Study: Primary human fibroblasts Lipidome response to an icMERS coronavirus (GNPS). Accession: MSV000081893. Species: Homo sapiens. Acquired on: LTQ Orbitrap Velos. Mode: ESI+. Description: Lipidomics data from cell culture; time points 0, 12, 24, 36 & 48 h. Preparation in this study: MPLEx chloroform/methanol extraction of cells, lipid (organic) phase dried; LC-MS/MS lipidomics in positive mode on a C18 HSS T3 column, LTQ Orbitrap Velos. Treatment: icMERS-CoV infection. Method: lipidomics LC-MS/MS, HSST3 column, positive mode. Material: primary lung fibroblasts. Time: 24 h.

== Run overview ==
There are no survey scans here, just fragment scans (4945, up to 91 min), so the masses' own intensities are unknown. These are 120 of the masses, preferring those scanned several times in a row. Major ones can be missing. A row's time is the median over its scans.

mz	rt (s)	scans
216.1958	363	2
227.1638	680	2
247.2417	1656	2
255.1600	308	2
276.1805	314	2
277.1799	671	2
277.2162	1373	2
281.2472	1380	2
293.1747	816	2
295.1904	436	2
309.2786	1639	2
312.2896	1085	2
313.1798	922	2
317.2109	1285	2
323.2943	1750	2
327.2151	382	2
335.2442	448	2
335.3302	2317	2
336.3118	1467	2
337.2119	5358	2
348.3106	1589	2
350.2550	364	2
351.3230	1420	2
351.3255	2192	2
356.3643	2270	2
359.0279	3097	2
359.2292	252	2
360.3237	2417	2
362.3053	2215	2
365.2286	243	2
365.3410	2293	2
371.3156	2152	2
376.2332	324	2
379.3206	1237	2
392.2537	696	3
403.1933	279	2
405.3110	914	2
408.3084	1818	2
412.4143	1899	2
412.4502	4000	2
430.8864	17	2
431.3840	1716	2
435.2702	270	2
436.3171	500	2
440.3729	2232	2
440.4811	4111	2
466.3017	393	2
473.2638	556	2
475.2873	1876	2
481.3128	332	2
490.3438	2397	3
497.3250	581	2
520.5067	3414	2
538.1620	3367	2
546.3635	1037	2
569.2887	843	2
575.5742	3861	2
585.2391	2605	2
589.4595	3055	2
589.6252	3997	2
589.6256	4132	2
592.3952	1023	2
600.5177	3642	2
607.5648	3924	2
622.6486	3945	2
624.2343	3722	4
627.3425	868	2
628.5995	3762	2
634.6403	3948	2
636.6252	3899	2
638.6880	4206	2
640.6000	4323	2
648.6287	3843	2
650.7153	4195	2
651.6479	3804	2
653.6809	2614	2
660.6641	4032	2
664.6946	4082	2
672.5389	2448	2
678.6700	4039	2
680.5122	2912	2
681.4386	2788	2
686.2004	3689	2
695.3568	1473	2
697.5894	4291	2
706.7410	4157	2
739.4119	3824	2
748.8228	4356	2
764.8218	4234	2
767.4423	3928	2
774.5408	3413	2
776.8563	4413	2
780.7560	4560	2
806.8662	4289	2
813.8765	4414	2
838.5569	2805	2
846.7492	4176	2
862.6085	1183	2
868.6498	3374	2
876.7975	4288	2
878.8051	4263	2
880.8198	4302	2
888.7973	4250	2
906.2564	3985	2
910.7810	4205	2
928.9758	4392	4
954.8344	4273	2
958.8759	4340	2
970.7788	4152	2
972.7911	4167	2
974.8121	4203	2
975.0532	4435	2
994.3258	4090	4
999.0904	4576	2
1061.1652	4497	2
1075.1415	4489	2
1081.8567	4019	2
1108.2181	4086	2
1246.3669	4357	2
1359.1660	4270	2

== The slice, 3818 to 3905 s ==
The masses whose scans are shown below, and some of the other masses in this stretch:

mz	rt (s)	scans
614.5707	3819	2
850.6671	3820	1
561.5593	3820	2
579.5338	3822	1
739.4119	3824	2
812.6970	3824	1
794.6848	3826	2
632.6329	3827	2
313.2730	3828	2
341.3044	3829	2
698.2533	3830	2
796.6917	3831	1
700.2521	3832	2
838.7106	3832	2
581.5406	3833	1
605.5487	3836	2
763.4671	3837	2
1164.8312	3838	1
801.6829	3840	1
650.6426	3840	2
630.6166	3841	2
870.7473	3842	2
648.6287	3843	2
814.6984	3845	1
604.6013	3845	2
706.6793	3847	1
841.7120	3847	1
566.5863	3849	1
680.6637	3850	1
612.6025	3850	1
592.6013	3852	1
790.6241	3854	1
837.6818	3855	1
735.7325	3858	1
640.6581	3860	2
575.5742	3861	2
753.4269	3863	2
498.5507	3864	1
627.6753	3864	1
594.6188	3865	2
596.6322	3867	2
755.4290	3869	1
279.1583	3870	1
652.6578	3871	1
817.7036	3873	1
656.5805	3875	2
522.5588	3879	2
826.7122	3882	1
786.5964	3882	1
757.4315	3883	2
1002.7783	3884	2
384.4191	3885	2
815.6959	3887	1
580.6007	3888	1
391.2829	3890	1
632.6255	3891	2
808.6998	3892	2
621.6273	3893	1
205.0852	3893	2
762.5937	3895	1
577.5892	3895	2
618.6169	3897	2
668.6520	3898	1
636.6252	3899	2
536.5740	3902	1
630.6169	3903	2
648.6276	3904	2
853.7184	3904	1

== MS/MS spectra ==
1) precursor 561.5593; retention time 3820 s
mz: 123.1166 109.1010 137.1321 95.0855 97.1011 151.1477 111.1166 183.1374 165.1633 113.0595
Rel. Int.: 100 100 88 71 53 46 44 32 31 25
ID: Tentative composition C38H73O2+.
Fragment ions:
m/z 95.0855 C7H11+
m/z 97.1011 C7H13+
m/z 109.1010 C8H13+
m/z 111.1166 C8H15+
m/z 113.0595 C6H9O2+
m/z 123.1166 C9H15+
m/z 137.1321 C10H17+
m/z 151.1477 C11H19+
m/z 165.1633 C12H21+
m/z 183.1374 C11H19O2+

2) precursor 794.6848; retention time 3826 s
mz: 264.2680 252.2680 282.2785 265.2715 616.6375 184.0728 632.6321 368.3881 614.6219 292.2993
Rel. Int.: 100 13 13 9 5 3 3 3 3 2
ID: Likely formula C48H93NO8 ([M+H-H2O]+, ion C48H92NO7+). Class: Sphingolipids.
Fragment ions:
m/z 252.2680 C17H34N+
m/z 264.2680 C18H34N+
m/z 282.2785 C18H36NO+
m/z 616.6375 C42H82NO+

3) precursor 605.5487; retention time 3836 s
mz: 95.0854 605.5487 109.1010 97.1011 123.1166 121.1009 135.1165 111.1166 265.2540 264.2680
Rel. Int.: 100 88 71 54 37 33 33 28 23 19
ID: Composition C39H73O4+; not identified further. Class: Glycerolipids.
Fragment ions:
m/z 95.0854 C7H11+
m/z 97.1011 C7H13+
m/z 109.1010 C8H13+
m/z 111.1166 C8H15+
m/z 121.1009 C9H13+
m/z 123.1166 C9H15+
m/z 135.1165 C10H15+
m/z 265.2540 C18H33O+
m/z 605.5487 precursor

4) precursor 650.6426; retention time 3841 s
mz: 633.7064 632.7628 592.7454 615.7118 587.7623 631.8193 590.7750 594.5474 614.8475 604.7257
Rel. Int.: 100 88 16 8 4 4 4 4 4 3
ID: Tentative composition C42H84NO3+. Some main peaks are unassigned, so the spectrum may be mixed.

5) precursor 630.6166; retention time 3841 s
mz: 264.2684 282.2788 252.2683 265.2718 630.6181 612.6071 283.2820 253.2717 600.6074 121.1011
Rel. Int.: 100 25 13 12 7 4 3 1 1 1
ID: Composition C42H80NO2+; not identified further.
Fragment ions:
m/z 252.2683 C17H34N+
m/z 264.2684 C18H34N+
m/z 282.2788 C18H36NO+
m/z 630.6181 precursor

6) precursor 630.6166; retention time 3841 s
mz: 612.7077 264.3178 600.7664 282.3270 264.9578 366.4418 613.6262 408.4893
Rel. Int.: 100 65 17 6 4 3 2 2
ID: Composition C42H80NO2+; not identified further. A better scan would help confirm this. Some main peaks are unassigned, so the spectrum may be mixed.

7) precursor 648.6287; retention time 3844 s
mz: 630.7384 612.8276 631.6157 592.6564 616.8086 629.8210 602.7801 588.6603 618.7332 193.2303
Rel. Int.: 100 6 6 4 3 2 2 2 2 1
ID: Tentative composition C42H82NO3+. This ion alone may not settle the call. Some main peaks are unassigned, so the spectrum may be mixed.

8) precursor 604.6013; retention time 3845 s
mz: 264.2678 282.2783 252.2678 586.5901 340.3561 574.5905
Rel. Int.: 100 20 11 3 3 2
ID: [M+H-H2O]+ of Cer 18:1;O2/22:0, C40H79NO3 (rule-based lipid annotation).
Fragment ions:
m/z 252.2678 C17H34N+
m/z 264.2678 C18H34N+
m/z 282.2783 C18H36NO+

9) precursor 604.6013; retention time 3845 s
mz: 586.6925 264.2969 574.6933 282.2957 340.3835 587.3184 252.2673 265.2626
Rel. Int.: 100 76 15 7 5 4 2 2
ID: Composition C40H78NO2+; not identified further. A better scan would help confirm this. Some main peaks are unassigned, so the spectrum may be mixed.

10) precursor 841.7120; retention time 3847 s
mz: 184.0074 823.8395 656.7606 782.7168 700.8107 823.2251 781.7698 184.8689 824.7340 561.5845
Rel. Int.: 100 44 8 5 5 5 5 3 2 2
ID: Likely formula C49H97N2O6P ([M+H]+, ion C49H98N2O6P+). Class: Sphingolipids. A better scan would help confirm this.

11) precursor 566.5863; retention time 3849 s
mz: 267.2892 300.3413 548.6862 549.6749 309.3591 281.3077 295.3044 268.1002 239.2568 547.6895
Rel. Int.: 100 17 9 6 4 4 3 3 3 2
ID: Likely formula C37H75NO2 ([M+H]+, ion C37H76NO2+). A better scan would help confirm this.

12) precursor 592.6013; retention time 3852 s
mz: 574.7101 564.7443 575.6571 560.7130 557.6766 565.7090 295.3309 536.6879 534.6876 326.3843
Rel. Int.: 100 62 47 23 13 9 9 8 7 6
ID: Composition C39H78NO2+; not identified further. A better scan would help confirm this.

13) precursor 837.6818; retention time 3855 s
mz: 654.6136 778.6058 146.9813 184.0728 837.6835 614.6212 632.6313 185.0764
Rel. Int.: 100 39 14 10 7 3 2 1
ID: Likely the lipid SM 42:1;O2 (C47H95N2O6P, [M+Na]+).
Fragment ions:
m/z 146.9813 C2H5NaO4P+
m/z 778.6058 C44H86NNaO6P+
m/z 837.6835 precursor

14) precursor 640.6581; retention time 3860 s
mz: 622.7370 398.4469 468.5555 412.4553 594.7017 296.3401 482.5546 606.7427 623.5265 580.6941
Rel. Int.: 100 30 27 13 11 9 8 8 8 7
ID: Tentative composition C41H86NO3+. A better scan would help confirm this. Some main peaks are unassigned, so the spectrum may be mixed.

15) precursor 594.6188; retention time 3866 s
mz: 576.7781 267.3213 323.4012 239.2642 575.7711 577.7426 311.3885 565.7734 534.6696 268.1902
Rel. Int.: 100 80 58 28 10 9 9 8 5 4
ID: Composition C39H80NO2+; not identified further. A better scan would help confirm this.

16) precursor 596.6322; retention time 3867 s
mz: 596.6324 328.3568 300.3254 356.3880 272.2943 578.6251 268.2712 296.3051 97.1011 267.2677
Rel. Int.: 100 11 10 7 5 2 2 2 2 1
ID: Formula C39H81NO2 ([M+H]+), rings plus double bonds: 0. No structure assigned.
Fragment ions:
m/z 97.1011 C7H13+
m/z 267.2677 C18H35O+
m/z 272.2943 C17H38NO+
m/z 300.3254 C19H42NO+
m/z 328.3568 C21H46NO+
m/z 356.3880 C23H50NO+
m/z 578.6251 C39H80NO+
m/z 596.6324 precursor

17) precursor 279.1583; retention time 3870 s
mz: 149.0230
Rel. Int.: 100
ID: Likely formula C16H22O4 ([M+H]+, ion C16H23O4+). A better scan would help confirm this.
Fragment ions:
m/z 149.0230 C8H5O3+
Possible structures for C16H22O4 [M+H]+ (probability):
Diisobutyl phthalate, CC(C)COC(=O)c1ccccc1C(=O)OCC(C)C 0.22
Dibutyl phthalate, CCCCOC(=O)c1ccccc1C(=O)OCCCC 0.04
Octyl hydrogen phthalate, CCCCCCCCOC(=O)c1ccccc1C(=O)O 0.03
not listed 0.71

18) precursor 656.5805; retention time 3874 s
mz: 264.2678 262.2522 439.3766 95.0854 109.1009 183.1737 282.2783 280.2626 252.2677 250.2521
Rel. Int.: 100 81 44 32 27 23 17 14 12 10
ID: Composition C39H78NO6+; not identified further.
Fragment ions:
m/z 95.0854 C7H11+
m/z 109.1009 C8H13+
m/z 183.1737 C12H23O+
m/z 250.2521 C17H32N+
m/z 252.2677 C17H34N+
m/z 262.2522 C18H32N+
m/z 264.2678 C18H34N+
m/z 280.2626 C18H34NO+
m/z 282.2783 C18H36NO+
m/z 439.3766 C27H51O4+

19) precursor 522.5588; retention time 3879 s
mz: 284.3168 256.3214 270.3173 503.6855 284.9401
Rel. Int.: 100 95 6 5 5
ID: Tentative composition C35H72NO+. A better scan would help confirm this.

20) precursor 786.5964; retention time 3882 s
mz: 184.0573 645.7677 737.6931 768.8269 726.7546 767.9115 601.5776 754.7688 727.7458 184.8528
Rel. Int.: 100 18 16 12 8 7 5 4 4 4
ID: Tentative composition C44H85NO8P+. A better scan would help confirm this.

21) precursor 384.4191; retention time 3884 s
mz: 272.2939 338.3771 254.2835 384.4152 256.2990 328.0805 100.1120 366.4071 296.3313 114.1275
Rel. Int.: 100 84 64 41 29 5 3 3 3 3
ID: Composition C25H54NO+; not identified further. Class: Organonitrogen compounds.
Fragment ions:
m/z 254.2835 C17H36N+
m/z 256.2990 C17H38N+
m/z 272.2939 C17H38NO+
m/z 338.3771 C23H48N+
m/z 384.4152 precursor

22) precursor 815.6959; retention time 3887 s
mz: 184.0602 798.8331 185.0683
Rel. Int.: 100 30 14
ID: Tentative composition C47H96N2O6P+.

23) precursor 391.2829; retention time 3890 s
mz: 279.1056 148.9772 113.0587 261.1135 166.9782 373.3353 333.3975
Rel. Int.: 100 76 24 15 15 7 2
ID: Tentative composition C24H39O4+. A better scan would help confirm this. Some main peaks are unassigned, so the spectrum may be mixed.

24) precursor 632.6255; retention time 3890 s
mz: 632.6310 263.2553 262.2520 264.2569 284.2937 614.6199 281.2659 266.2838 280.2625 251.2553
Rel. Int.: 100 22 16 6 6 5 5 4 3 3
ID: Likely inorganic or metal-containing ion. A better scan would help confirm this.

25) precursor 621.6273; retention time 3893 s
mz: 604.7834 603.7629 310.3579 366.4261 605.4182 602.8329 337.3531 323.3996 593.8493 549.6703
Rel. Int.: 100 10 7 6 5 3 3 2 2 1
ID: Likely inorganic or metal-containing ion.

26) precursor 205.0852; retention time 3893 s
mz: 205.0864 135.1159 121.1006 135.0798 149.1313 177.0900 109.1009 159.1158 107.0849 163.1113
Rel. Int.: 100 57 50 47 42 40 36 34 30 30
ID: Composition C12H13O3+; not identified further.

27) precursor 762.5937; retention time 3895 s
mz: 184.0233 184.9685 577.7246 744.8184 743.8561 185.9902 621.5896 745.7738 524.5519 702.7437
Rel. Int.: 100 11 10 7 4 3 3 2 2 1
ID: A weak lead: PC 34:0, C42H84NO8P, [M+H]+. A better scan would help confirm this.
Fragment ions:
m/z 184.0233 C7H6NO5+

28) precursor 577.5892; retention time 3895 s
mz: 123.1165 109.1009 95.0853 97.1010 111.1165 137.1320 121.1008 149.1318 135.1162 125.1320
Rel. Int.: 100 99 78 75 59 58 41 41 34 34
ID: Likely formula C39H76O2 ([M+H]+, ion C39H77O2+).
Fragment ions:
m/z 95.0853 C7H11+
m/z 97.1010 C7H13+
m/z 109.1009 C8H13+
m/z 111.1165 C8H15+
m/z 121.1008 C9H13+
m/z 123.1165 C9H15+
m/z 125.1320 C9H17+
m/z 135.1162 C10H15+
m/z 137.1320 C10H17+
m/z 149.1318 C11H17+

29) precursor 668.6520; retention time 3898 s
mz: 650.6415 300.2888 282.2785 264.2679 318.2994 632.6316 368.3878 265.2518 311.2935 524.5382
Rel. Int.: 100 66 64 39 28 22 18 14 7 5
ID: Likely the lipid Cer 42:0;O3 (C42H85NO4, [M+H]+).
Fragment ions:
m/z 264.2679 C18H34N+
m/z 265.2518 C18H33O+
m/z 282.2785 C18H36NO+
m/z 300.2888 C18H38NO2+
m/z 311.2935 C20H39O2+
m/z 318.2994 C18H40NO3+
m/z 368.3878 C24H50NO+
m/z 524.5382 C34H70NO2+
m/z 632.6316 C42H82NO2+
m/z 650.6415 C42H84NO3+

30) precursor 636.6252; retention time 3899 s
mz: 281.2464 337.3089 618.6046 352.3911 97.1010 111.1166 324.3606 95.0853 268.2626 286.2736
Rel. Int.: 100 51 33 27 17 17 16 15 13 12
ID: Lipid Cer 41:1;O2 (C41H81NO3, [M+H]+); chains and positions are not fixed.
Fragment ions:
m/z 95.0853 C7H11+
m/z 97.1010 C7H13+
m/z 111.1166 C8H15+
m/z 268.2626 C17H34NO+
m/z 281.2464 C18H33O2+
m/z 286.2736 C17H36NO2+
m/z 324.3606 C22H46N+
m/z 337.3089 C22H41O2+
m/z 352.3911 C24H50N+

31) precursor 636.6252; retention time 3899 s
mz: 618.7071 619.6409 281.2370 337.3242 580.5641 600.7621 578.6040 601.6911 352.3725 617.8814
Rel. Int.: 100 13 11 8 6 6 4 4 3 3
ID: Composition C41H82NO3+; not identified further. A better scan would help confirm this.

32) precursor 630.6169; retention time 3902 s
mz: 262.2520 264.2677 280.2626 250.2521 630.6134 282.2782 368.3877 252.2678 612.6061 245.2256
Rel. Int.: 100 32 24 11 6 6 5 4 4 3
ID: Cer 42:2;O2, C42H81NO3, [M+H-H2O]+; ceramide by its class-specific fragments.
Fragment ions:
m/z 250.2521 C17H32N+
m/z 262.2520 C18H32N+
m/z 264.2677 C18H34N+
m/z 280.2626 C18H34NO+
m/z 282.2782 C18H36NO+
m/z 368.3877 C24H50NO+
m/z 630.6134 precursor

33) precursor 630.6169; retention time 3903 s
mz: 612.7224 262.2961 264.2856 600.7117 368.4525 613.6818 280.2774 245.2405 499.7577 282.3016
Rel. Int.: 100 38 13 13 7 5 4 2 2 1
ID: Composition C42H80NO2+; not identified further. A better scan would help confirm this. Some main peaks are unassigned, so the spectrum may be mixed.

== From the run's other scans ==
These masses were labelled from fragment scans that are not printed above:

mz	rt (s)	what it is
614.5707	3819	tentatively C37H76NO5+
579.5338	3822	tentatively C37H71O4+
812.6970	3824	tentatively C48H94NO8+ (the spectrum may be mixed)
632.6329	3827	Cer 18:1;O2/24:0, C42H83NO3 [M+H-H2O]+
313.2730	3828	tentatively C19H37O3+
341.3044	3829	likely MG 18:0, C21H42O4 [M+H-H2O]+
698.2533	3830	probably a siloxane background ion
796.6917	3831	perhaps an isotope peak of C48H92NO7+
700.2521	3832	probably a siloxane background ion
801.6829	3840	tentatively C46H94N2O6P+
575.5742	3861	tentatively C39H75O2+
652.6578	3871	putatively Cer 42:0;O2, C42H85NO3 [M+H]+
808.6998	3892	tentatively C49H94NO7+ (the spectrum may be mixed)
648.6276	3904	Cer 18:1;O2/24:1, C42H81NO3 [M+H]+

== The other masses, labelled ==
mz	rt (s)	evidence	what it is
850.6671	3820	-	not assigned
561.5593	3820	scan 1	tentatively C38H73O2+
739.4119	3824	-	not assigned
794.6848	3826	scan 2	probably C48H93NO8 [M+H-H2O]+
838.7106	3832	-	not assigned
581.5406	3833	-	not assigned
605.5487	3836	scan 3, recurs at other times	C39H73O4+ (perhaps background, or a peak's tail)
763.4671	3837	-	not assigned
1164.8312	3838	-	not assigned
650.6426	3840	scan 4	tentatively C42H84NO3+ (the spectrum may be mixed)
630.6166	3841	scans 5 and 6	C42H80NO2+
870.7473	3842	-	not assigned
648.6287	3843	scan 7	tentatively C42H82NO3+ (the spectrum may be mixed)
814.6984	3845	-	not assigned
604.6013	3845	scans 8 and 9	Cer 18:1;O2/22:0, C40H79NO3 [M+H-H2O]+
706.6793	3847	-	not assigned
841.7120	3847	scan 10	probably C49H97N2O6P [M+H]+
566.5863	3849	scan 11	probably C37H75NO2 [M+H]+
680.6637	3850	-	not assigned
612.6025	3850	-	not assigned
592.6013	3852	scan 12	probably C39H78NO2+
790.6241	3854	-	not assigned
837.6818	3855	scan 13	likely SM 42:1;O2, C47H95N2O6P [M+Na]+
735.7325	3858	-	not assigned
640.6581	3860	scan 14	tentatively C41H86NO3+ (the spectrum may be mixed)
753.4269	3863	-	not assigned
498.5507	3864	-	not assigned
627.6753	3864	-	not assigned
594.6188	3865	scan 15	probably C39H80NO2+
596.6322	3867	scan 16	probably C39H81NO2 [M+H]+
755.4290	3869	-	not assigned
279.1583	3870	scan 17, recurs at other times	probably C16H22O4 [M+H]+ (perhaps background, or a peak's tail)
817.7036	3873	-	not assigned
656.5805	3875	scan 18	C39H78NO6+
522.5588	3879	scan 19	tentatively C35H72NO+
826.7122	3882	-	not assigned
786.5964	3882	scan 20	tentatively C44H85NO8P+
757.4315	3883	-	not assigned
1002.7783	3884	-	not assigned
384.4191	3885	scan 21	C25H54NO+
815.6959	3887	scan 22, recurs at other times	tentatively C47H96N2O6P+ (perhaps background, or a peak's tail)
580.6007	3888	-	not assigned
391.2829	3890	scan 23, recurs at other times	tentatively C24H39O4+ (the spectrum may be mixed) (perhaps background, or a peak's tail)
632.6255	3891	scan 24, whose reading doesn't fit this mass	not assigned
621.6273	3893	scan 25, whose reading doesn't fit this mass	not assigned
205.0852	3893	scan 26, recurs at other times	probably C12H13O3+ (perhaps background, or a peak's tail)
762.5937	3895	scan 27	tentatively PC 34:0, C42H84NO8P [M+H]+
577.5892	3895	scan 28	probably C39H76O2 [M+H]+
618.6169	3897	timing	probably [M+H-H2O]+ of the molecule that gives 636.6252 (Cer 41:1;O2)
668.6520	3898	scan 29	likely Cer 42:0;O3, C42H85NO4 [M+H]+
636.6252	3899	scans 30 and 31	Cer 41:1;O2, C41H81NO3 [M+H]+
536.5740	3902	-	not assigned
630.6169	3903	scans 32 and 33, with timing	probably [M+H-H2O]+ of the molecule that gives 648.6276 (Cer 18:1;O2/24:1)
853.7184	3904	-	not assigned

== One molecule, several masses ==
- At 3899 s, 2 masses probably come from one molecule, Cer 41:1;O2 (C41H81NO3): 636.6252 [M+H]+ and 618.6169 [M+H-H2O]+.
- At 3904 s, 2 masses probably come from one molecule, Cer 18:1;O2/24:1 (C42H81NO3): 648.6276 [M+H]+ and 630.6169 [M+H-H2O]+.